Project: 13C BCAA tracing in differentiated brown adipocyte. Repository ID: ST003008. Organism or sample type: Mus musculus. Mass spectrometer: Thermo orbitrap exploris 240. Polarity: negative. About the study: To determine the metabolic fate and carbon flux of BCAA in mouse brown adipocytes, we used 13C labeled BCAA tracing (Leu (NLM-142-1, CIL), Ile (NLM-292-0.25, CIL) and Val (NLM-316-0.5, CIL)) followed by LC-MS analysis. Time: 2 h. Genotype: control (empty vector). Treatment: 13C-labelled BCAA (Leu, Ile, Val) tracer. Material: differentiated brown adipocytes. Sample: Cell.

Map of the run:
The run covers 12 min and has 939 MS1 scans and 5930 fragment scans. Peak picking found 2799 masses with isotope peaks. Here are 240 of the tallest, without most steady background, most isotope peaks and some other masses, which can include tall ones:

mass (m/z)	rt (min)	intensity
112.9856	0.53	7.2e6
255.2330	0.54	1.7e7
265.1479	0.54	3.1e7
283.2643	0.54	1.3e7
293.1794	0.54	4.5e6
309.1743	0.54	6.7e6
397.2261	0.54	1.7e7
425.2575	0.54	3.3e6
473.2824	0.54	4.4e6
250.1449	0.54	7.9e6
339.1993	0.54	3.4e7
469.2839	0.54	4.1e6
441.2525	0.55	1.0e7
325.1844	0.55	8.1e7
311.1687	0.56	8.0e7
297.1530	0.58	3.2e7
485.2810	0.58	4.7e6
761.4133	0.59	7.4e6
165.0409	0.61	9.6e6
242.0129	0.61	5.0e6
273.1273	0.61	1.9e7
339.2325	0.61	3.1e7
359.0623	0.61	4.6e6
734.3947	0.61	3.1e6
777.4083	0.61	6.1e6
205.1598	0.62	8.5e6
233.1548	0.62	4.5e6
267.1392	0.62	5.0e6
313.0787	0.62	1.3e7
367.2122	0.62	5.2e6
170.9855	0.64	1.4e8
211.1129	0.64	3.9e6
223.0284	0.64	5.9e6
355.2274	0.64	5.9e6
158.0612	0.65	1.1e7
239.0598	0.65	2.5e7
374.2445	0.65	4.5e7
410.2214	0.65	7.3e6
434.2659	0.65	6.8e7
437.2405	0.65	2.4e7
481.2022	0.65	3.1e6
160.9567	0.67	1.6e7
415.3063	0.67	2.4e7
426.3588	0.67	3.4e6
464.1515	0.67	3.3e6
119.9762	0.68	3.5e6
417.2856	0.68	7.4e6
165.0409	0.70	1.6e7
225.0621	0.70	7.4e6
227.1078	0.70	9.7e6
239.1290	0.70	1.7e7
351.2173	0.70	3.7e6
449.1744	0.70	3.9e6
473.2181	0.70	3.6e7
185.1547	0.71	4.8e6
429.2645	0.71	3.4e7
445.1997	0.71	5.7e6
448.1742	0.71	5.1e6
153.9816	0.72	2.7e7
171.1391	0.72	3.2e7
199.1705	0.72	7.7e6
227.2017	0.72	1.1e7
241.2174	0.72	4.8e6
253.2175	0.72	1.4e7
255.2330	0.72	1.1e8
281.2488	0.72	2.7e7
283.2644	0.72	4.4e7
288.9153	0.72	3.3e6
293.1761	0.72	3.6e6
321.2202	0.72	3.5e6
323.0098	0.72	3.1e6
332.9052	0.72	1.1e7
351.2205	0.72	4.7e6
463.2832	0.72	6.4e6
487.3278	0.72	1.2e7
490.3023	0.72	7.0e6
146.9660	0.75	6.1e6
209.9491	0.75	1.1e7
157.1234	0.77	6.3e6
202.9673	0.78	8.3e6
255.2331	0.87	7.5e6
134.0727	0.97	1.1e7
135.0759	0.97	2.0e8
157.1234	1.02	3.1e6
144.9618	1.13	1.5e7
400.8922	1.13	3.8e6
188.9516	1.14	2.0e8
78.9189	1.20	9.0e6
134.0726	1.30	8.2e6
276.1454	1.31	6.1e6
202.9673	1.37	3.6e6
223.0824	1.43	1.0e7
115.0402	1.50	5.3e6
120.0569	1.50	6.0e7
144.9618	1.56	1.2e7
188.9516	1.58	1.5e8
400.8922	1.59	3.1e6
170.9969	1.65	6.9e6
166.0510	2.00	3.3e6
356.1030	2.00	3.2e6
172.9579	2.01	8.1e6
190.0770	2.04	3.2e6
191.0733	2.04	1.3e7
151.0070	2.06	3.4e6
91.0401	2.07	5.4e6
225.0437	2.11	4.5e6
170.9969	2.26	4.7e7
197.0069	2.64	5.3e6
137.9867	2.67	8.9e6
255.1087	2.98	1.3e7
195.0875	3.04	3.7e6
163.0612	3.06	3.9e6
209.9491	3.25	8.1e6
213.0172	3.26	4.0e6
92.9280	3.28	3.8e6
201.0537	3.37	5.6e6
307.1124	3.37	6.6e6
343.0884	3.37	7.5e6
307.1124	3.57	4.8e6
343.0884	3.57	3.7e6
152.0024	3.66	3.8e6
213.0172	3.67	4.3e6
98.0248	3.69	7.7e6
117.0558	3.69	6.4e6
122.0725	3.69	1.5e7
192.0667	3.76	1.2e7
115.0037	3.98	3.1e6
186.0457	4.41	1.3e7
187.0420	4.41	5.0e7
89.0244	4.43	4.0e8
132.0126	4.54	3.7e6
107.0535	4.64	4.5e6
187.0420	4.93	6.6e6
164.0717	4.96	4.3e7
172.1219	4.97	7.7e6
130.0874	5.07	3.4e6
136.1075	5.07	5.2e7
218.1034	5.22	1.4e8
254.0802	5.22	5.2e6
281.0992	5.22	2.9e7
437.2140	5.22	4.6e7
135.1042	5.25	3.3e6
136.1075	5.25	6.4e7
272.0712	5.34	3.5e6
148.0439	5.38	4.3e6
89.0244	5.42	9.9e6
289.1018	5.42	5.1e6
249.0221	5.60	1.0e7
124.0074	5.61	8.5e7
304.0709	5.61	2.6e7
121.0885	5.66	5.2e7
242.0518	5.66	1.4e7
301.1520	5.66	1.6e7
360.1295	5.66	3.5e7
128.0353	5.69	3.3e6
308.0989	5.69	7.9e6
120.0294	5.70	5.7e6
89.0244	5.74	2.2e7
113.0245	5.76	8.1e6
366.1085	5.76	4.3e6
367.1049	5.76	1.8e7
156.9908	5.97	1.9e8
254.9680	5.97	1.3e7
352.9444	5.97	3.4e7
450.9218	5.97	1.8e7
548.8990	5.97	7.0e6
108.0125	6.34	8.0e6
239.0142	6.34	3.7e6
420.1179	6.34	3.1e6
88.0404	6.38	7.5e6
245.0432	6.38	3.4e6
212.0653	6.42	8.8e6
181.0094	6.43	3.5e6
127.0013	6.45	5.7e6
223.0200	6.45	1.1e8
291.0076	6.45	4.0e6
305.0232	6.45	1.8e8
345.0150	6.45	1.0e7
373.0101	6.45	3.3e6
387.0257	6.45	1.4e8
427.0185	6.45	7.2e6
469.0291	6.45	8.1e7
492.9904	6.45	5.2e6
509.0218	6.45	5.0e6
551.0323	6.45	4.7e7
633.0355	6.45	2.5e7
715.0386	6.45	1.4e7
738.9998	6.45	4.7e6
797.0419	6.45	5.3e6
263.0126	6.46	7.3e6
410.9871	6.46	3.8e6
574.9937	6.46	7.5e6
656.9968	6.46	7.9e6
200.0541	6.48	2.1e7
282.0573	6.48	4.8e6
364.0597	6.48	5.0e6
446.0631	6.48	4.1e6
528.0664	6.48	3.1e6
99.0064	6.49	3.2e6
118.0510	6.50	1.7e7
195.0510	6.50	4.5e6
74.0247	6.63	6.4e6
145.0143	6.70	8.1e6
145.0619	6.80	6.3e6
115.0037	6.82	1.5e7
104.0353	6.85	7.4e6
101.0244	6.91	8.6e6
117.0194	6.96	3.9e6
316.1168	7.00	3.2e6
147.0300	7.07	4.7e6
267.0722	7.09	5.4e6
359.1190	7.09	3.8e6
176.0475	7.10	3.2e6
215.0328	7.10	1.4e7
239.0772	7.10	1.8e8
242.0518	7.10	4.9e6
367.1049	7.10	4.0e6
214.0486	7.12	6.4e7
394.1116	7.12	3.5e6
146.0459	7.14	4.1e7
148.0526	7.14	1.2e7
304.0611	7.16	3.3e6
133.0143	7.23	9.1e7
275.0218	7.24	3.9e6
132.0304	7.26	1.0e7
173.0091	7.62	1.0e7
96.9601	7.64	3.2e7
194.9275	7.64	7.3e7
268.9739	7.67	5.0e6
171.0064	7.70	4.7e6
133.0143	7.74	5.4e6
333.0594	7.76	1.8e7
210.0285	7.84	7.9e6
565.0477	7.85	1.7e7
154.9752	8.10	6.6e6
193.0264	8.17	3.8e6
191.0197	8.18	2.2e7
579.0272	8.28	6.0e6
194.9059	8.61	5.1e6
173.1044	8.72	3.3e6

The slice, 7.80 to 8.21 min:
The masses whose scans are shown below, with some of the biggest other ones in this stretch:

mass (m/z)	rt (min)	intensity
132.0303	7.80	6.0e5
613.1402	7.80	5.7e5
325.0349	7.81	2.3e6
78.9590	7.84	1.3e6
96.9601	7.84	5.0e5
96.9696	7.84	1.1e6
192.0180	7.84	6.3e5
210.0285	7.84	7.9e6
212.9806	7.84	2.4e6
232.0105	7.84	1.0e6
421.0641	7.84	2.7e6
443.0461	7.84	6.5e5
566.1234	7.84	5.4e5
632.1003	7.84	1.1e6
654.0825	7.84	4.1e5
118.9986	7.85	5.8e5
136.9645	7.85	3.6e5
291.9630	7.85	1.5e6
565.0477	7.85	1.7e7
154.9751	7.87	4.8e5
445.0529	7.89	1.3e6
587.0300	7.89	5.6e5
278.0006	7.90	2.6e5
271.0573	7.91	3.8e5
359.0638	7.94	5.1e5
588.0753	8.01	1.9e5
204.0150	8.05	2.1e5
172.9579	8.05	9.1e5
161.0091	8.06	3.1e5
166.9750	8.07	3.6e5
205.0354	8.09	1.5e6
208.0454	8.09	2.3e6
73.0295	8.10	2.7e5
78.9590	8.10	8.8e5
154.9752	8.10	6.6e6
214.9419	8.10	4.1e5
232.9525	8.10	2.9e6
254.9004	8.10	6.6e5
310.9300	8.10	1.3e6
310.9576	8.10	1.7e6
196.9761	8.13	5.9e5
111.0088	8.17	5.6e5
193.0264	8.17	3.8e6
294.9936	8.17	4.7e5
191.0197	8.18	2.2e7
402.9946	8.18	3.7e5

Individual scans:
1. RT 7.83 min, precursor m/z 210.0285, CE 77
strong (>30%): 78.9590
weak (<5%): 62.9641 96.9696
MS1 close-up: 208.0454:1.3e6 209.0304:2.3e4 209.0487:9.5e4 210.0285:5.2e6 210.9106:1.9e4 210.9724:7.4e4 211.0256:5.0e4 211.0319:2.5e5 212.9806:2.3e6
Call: Likely Phosphocreatine, CN(CC(=O)O)C(=N)NP(=O)(O)O (C4H10N3O5P, [M-H]-). Estimated probability 0.79. Likely class: Carboxylic acids and derivatives.
Chance of each structure for C4H10N3O5P [M-H]-:
Phosphocreatine, CN(CC(=O)O)C(=N)NP(=O)(O)O 79%
CC(NC(=N)NP(=O)(O)O)C(=O)O (in silico) 3%
none of these 18%
Peaks:
78.9590: O3P- metaphosphate

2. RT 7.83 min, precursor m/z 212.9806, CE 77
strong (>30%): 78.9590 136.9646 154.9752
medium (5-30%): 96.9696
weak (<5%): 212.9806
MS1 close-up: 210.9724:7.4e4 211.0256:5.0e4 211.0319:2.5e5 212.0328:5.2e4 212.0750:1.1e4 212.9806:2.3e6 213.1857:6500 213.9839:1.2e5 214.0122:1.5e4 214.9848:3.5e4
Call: C4H6O8P-; most likely C4H7O8P as [M-H]-. No structure assigned. Estimated probability 1.00. Likely class: Organic phosphoric acids and derivatives.
Chance of each structure for C4H7O8P [M-H]-:
2-[carboxymethoxy(hydroxy)phosphoryl]oxyacetic acid, O=C(O)COP(=O)(O)OCC(=O)O 49%
[hydroxy-(2-hydroxyacetyl)oxyphosphoryl] 2-hydroxyacetate, O=C(CO)OP(=O)(O)OC(=O)CO 22%
none of these 29%
Peaks:
212.9806: precursor
154.9752: C2H4O6P- (C2H2O2 lost)
136.9646: C2H2O5P- (C2H4O3 lost)
96.9696: H2O4P-
78.9590: O3P-

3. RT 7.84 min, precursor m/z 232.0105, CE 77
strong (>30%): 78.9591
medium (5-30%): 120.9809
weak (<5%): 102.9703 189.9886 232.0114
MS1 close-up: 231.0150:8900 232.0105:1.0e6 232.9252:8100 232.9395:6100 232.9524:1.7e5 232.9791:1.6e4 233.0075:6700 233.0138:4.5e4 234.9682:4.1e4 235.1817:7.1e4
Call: Comes out with scan 1, and together they fit one molecule, C4H10N3O5P, as [M-H]- there and [M+Na-2H]- here. Likely Phosphocreatine, CN(CC(=O)O)C(=N)NP(=O)(O)O (C4H10N3O5P, [M+Na-2H]-). Estimated probability 0.80. Likely class: Carboxylic acids and derivatives. Another ion of the same compound would help confirm this.
Peaks:
232.0114: precursor
78.9591: O3P- metaphosphate

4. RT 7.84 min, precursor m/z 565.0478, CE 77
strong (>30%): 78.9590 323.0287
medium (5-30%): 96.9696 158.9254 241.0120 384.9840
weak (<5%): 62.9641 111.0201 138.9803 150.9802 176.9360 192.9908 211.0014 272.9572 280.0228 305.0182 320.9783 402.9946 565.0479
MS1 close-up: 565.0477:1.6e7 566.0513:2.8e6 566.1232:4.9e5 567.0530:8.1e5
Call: [M-H]- of Uridine diphosphate glucose (C15H24N2O17P2); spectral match. O=c1ccn(C2OC(COP(=O)(O)OP(=O)(O)OC3OC(CO)C(O)C(O)C3O)C(O)C2O)c(=O)[nH]1 No standard was run, so an isomer is possible. (Pyrimidine nucleotides).
Peaks:
565.0479: precursor
402.9946: C9H13N2O12P2-
384.9840: C9H11N2O11P2-
323.0287: C9H12N2O9P-
320.9783: C6H11O11P2-
305.0182: C9H10N2O8P-
280.0228: C8H11NO8P-
272.9572: C5H7O9P2-
241.0120: C6H10O8P-
211.0014: C5H8O7P-
192.9908: C5H6O6P-
150.9802: C3H4O5P-
138.9803: C2H4O5P-
111.0201: C4H3N2O2-
96.9696: H2O4P-
78.9590: O3P-

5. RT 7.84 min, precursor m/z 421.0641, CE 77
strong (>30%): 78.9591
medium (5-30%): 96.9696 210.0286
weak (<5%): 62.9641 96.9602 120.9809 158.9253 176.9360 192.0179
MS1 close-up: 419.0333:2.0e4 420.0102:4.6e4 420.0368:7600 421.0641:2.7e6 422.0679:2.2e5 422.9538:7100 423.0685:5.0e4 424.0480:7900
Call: Comes out with scan 1, and the two masses fit one molecule, C4H10N3O5P, as [M-H]- there and [2M-H]- here. Without that clue: Reads as inorganic or metal-containing ion. Estimated probability 0.80.

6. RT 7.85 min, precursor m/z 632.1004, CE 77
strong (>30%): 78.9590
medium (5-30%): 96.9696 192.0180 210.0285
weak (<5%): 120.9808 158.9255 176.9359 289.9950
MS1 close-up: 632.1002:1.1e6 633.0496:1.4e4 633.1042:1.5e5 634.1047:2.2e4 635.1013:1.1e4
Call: Reads as inorganic or metal-containing ion. Estimated probability 0.80.

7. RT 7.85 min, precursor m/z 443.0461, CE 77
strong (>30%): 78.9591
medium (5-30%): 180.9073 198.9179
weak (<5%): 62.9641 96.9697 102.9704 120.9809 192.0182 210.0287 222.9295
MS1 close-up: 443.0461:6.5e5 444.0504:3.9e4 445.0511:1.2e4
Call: Appears at about the same time as scan 1, and together they fit one molecule, C4H10N3O5P, as [M-H]- there and [2M+Na-2H]- here. Without that clue: Reads as inorganic or metal-containing ion. Estimated probability 0.80.

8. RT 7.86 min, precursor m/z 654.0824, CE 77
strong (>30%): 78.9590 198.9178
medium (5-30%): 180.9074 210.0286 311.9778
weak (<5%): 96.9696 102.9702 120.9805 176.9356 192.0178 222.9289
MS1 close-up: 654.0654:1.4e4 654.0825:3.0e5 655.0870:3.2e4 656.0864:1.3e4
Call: Reads as inorganic or metal-containing ion. Estimated probability 0.80.

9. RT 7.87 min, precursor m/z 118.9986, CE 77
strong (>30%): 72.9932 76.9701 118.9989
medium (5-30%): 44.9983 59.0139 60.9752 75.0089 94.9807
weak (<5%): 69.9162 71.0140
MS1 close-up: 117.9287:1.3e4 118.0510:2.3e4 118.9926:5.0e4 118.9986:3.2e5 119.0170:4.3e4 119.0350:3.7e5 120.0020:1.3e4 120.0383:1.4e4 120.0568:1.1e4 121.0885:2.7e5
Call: Composition C3H3O5-; not identified further. Estimated probability 1.00.
Peaks:
118.9989: precursor
75.0089: C2H3O3- (CO2 lost)
72.9932: C2HO3- (CH2O2 lost)
44.9983: CHO2- (C2H2O3 lost)

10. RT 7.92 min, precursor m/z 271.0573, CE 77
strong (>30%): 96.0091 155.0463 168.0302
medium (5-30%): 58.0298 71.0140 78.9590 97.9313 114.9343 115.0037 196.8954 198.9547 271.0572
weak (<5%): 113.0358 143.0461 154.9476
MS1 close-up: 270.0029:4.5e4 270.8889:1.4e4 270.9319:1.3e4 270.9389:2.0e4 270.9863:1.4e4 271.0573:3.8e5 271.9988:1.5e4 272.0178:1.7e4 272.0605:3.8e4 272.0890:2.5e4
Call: Composition C10H11N2O7-; not identified further. Estimated probability 0.99. Likely class: Carboxylic acids and derivatives.
Peaks:
271.0572: precursor
168.0302: C7H6NO4-
155.0463: C6H7N2O3-
115.0037: C4H3O4-
113.0358: C4H5N2O2-
96.0091: C4H2NO2-
71.0140: C3H3O2-
58.0298: C2H4NO-

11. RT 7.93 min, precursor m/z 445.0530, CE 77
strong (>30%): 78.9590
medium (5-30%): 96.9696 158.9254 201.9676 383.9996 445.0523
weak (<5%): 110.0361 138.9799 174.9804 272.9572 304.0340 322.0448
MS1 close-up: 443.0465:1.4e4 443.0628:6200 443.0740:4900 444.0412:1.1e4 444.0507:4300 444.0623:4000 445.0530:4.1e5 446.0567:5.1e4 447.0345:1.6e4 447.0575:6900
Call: Level 2: Cdp-ethanolamine | C11H20N4O11P2 | [M-H]- | O=c1nc(N)ccn1C1OC(COP(=O)(O)OP(=O)(O)OCCN)C(O)C1O Stereochemistry is not determined. Compound class: Pyrimidine nucleotides.
Peaks:
445.0523: precursor
383.9996: C9H12N3O10P2- (C2H7NO lost)
322.0448: C9H13N3O8P-
304.0340: C9H11N3O7P-
272.9572: C5H7O9P2-
201.9676: C2H6NO6P2-
174.9804: C5H4O5P-
138.9799: C2H4O5P-
110.0361: C4H4N3O-
96.9696: H2O4P- dihydrogen phosphate
78.9590: O3P- metaphosphate

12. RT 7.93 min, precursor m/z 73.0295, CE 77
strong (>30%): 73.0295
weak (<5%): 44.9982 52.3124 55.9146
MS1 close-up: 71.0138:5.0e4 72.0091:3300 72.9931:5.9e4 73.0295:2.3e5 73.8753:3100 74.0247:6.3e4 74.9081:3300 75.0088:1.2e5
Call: Composition C3H5O2-; not identified further. This scan alone may not settle the call. Estimated probability 0.98.
Chance of each structure:
propionate, CCC(=O)O as [M-H]- 26%
Glycerol, OCC(O)CO as [M-H-H2O]- 4%
none of these 70%
Peaks:
73.0295: precursor
44.9982: CHO2- (C2H4 lost)

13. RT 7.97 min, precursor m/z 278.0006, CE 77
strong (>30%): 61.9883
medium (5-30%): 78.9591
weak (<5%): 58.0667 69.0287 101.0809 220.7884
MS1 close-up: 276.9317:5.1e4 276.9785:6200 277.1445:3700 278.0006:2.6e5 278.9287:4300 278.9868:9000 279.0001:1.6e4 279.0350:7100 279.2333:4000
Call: Tentative formulas, best first: C7H9N3O5PS-, score 0.29; C8H9ClN3O4S-, score 0.21.

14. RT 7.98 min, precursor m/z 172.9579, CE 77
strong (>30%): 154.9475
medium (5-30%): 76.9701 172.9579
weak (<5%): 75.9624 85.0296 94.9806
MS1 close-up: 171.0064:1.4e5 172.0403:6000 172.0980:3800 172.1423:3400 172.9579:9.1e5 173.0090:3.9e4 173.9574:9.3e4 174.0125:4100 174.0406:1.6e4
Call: Reads as inorganic or metal-containing ion. Estimated probability 0.80.

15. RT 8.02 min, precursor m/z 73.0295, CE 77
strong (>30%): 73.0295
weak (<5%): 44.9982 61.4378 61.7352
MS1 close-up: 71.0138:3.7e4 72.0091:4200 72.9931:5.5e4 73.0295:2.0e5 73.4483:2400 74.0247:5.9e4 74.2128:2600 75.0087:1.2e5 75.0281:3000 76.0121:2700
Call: Composition C3H5O2-; not identified further. This scan alone may not settle the call. Estimated probability 0.98.
Chance of each structure for C3H6O2 [M-H]-:
propionate, CCC(=O)O 9%
Hydroxyacetone, CC(=O)CO 4%
none of these 87%
Peaks:
73.0295: precursor
44.9982: CHO2- (C2H4 lost)

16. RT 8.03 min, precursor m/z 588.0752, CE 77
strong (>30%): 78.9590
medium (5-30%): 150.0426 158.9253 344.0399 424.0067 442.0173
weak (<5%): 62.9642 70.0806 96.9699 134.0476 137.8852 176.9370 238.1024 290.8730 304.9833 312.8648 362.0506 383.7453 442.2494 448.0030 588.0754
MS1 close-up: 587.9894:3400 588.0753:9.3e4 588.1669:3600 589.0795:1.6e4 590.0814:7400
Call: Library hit: GDP-L-fucose; C16H25N5O15P2; [M-H]-; CC1OC(OP(=O)(O)OP(=O)(O)OCC2OC(n3cnc4c(=O)nc(N)[nH]c43)C(O)C2O)C(O)C(O)C1O. No standard was run, so an isomer is possible. (Purine nucleotides).
Peaks:
588.0754: precursor
442.0173: C10H14N5O11P2-
424.0067: C10H12N5O10P2-
304.9833: C6H11O10P2-
150.0426: C5H4N5O-
96.9699: H2O4P-
78.9590: O3P-

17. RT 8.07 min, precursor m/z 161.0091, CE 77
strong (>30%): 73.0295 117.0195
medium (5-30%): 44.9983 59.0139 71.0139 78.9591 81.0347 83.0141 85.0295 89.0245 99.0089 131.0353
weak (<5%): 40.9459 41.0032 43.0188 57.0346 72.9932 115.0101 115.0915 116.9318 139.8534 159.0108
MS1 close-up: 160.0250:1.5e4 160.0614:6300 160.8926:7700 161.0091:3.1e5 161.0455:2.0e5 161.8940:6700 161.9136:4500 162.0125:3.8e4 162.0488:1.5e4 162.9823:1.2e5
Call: Composition C5H5O6-; not identified further. Estimated probability 1.00.
Peaks:
117.0195: C4H5O4- (CO2 lost)
99.0089: C4H3O3- (CH2O3 lost)
89.0245: C3H5O3- (C2O3 lost)
83.0141: C4H3O2- (CH2O4 lost)
73.0295: C3H5O2- (C2O4 lost)
72.9932: C2HO3- (C3H4O3 lost)
71.0139: C3H3O2- (C2H2O4 lost)
59.0139: C2H3O2-
44.9983: CHO2-
41.0032: C2HO-

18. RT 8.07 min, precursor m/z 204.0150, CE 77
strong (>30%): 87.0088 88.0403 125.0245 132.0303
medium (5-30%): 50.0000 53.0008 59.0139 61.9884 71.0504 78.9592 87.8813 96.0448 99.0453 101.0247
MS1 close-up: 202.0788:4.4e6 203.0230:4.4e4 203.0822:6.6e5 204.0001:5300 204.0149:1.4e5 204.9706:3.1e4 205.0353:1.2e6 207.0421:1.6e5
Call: Precursor ion composition C6H6NO7-; no structure assigned.
Peaks:
132.0303: C4H6NO4- (C2O3 lost)
101.0247: C4H5O3-
88.0403: C3H6NO2-
87.0088: C3H3O3-
59.0139: C2H3O2-

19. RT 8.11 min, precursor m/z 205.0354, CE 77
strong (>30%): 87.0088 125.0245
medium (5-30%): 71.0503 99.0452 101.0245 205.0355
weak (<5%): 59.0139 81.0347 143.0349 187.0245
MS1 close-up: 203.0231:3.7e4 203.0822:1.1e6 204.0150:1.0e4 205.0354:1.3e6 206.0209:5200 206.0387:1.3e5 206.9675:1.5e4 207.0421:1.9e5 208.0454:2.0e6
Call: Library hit: 2-methylcitrate; C7H10O7; [M-H]-; CC(C(=O)O)C(O)(CC(=O)O)C(=O)O. Belongs to Carboxylic acids and derivatives.
Peaks:
205.0355: precursor
125.0245: C6H5O3- (CH4O4 lost)
101.0245: C4H5O3-
99.0452: C5H7O2-
87.0088: C3H3O3-
81.0347: C5H5O-
71.0503: C4H7O-

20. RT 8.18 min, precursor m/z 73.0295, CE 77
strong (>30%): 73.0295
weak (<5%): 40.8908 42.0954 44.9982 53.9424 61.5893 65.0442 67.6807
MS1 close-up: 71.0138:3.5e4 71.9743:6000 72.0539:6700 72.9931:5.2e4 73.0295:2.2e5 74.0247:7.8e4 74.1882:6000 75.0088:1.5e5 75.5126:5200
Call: Composition C3H5O2-; not identified further. Possibly formed in the source.

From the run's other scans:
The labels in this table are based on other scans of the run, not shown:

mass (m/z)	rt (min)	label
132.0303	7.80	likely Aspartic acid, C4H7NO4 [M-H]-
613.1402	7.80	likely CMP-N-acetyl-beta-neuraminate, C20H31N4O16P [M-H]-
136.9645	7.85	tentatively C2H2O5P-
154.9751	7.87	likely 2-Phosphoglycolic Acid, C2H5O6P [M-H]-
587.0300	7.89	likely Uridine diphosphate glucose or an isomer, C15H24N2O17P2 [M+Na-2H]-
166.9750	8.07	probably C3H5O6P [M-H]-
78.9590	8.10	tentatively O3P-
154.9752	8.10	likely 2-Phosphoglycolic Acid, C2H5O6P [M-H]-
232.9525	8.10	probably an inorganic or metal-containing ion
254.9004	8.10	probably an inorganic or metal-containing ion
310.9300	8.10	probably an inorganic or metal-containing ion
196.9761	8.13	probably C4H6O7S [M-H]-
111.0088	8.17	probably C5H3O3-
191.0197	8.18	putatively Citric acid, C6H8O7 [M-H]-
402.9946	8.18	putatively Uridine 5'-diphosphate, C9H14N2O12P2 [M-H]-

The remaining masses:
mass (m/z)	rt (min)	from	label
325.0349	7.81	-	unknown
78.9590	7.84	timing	probably an in-source fragment of the molecule that gives 565.0477 (putatively Uridine diphosphate glucose or an isomer)
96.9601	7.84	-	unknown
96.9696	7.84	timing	probably an in-source fragment of the molecule that gives 565.0477 (putatively Uridine diphosphate glucose or an isomer)
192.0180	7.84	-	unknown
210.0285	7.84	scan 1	likely Phosphocreatine, C4H10N3O5P [M-H]-
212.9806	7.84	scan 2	probably C4H7O8P [M-H]-
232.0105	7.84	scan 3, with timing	probably [M+Na-2H]- of the molecule that gives 210.0285 (likely Phosphocreatine)
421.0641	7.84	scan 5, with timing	probably [2M-H]- of the molecule that gives 210.0285 (likely Phosphocreatine)
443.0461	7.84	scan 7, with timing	probably [2M+Na-2H]- of the molecule that gives 210.0285 (likely Phosphocreatine)
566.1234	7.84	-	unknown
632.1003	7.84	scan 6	probably an inorganic or metal-containing ion
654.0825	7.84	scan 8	probably an inorganic or metal-containing ion
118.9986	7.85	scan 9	C3H3O5-
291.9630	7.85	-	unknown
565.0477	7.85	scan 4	putatively Uridine diphosphate glucose or an isomer, C15H24N2O17P2 [M-H]-
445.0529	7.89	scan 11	putatively Cdp-ethanolamine, C11H20N4O11P2 [M-H]-
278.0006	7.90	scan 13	unknown
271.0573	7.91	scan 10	C10H11N2O7-
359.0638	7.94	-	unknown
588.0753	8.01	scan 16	putatively GDP-L-fucose or an isomer, C16H25N5O15P2 [M-H]-
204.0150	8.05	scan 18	C6H6NO7-
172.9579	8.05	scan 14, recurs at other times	probably an inorganic or metal-containing ion (perhaps background, or a peak's tail)
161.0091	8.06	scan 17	C5H5O6-
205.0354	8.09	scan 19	putatively 2-methylcitrate, C7H10O7 [M-H]-
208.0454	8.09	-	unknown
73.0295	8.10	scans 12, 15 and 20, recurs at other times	probably C3H5O2- (perhaps background, or a peak's tail)
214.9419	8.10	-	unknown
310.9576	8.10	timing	probably [2M-H]- of the molecule that gives 154.9752 (likely 2-Phosphoglycolic Acid)
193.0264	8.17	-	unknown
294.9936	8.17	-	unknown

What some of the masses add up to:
- At 7.84 min, 4 masses probably come from one molecule, likely Phosphocreatine (C4H10N3O5P): 210.0285 [M-H]-, 232.0105 [M+Na-2H]-, 421.0641 [2M-H]- and 443.0461 [2M+Na-2H]-.
- At 7.85 min, 3 masses probably come from one molecule, putatively Uridine diphosphate glucose or an isomer (C15H24N2O17P2): 565.0477 [M-H]-, 78.9590 fragment and 96.9696 fragment.
- At 8.10 min, 2 masses probably come from one molecule, likely 2-Phosphoglycolic Acid (C2H5O6P): 154.9752 [M-H]- and 310.9576 [2M-H]-.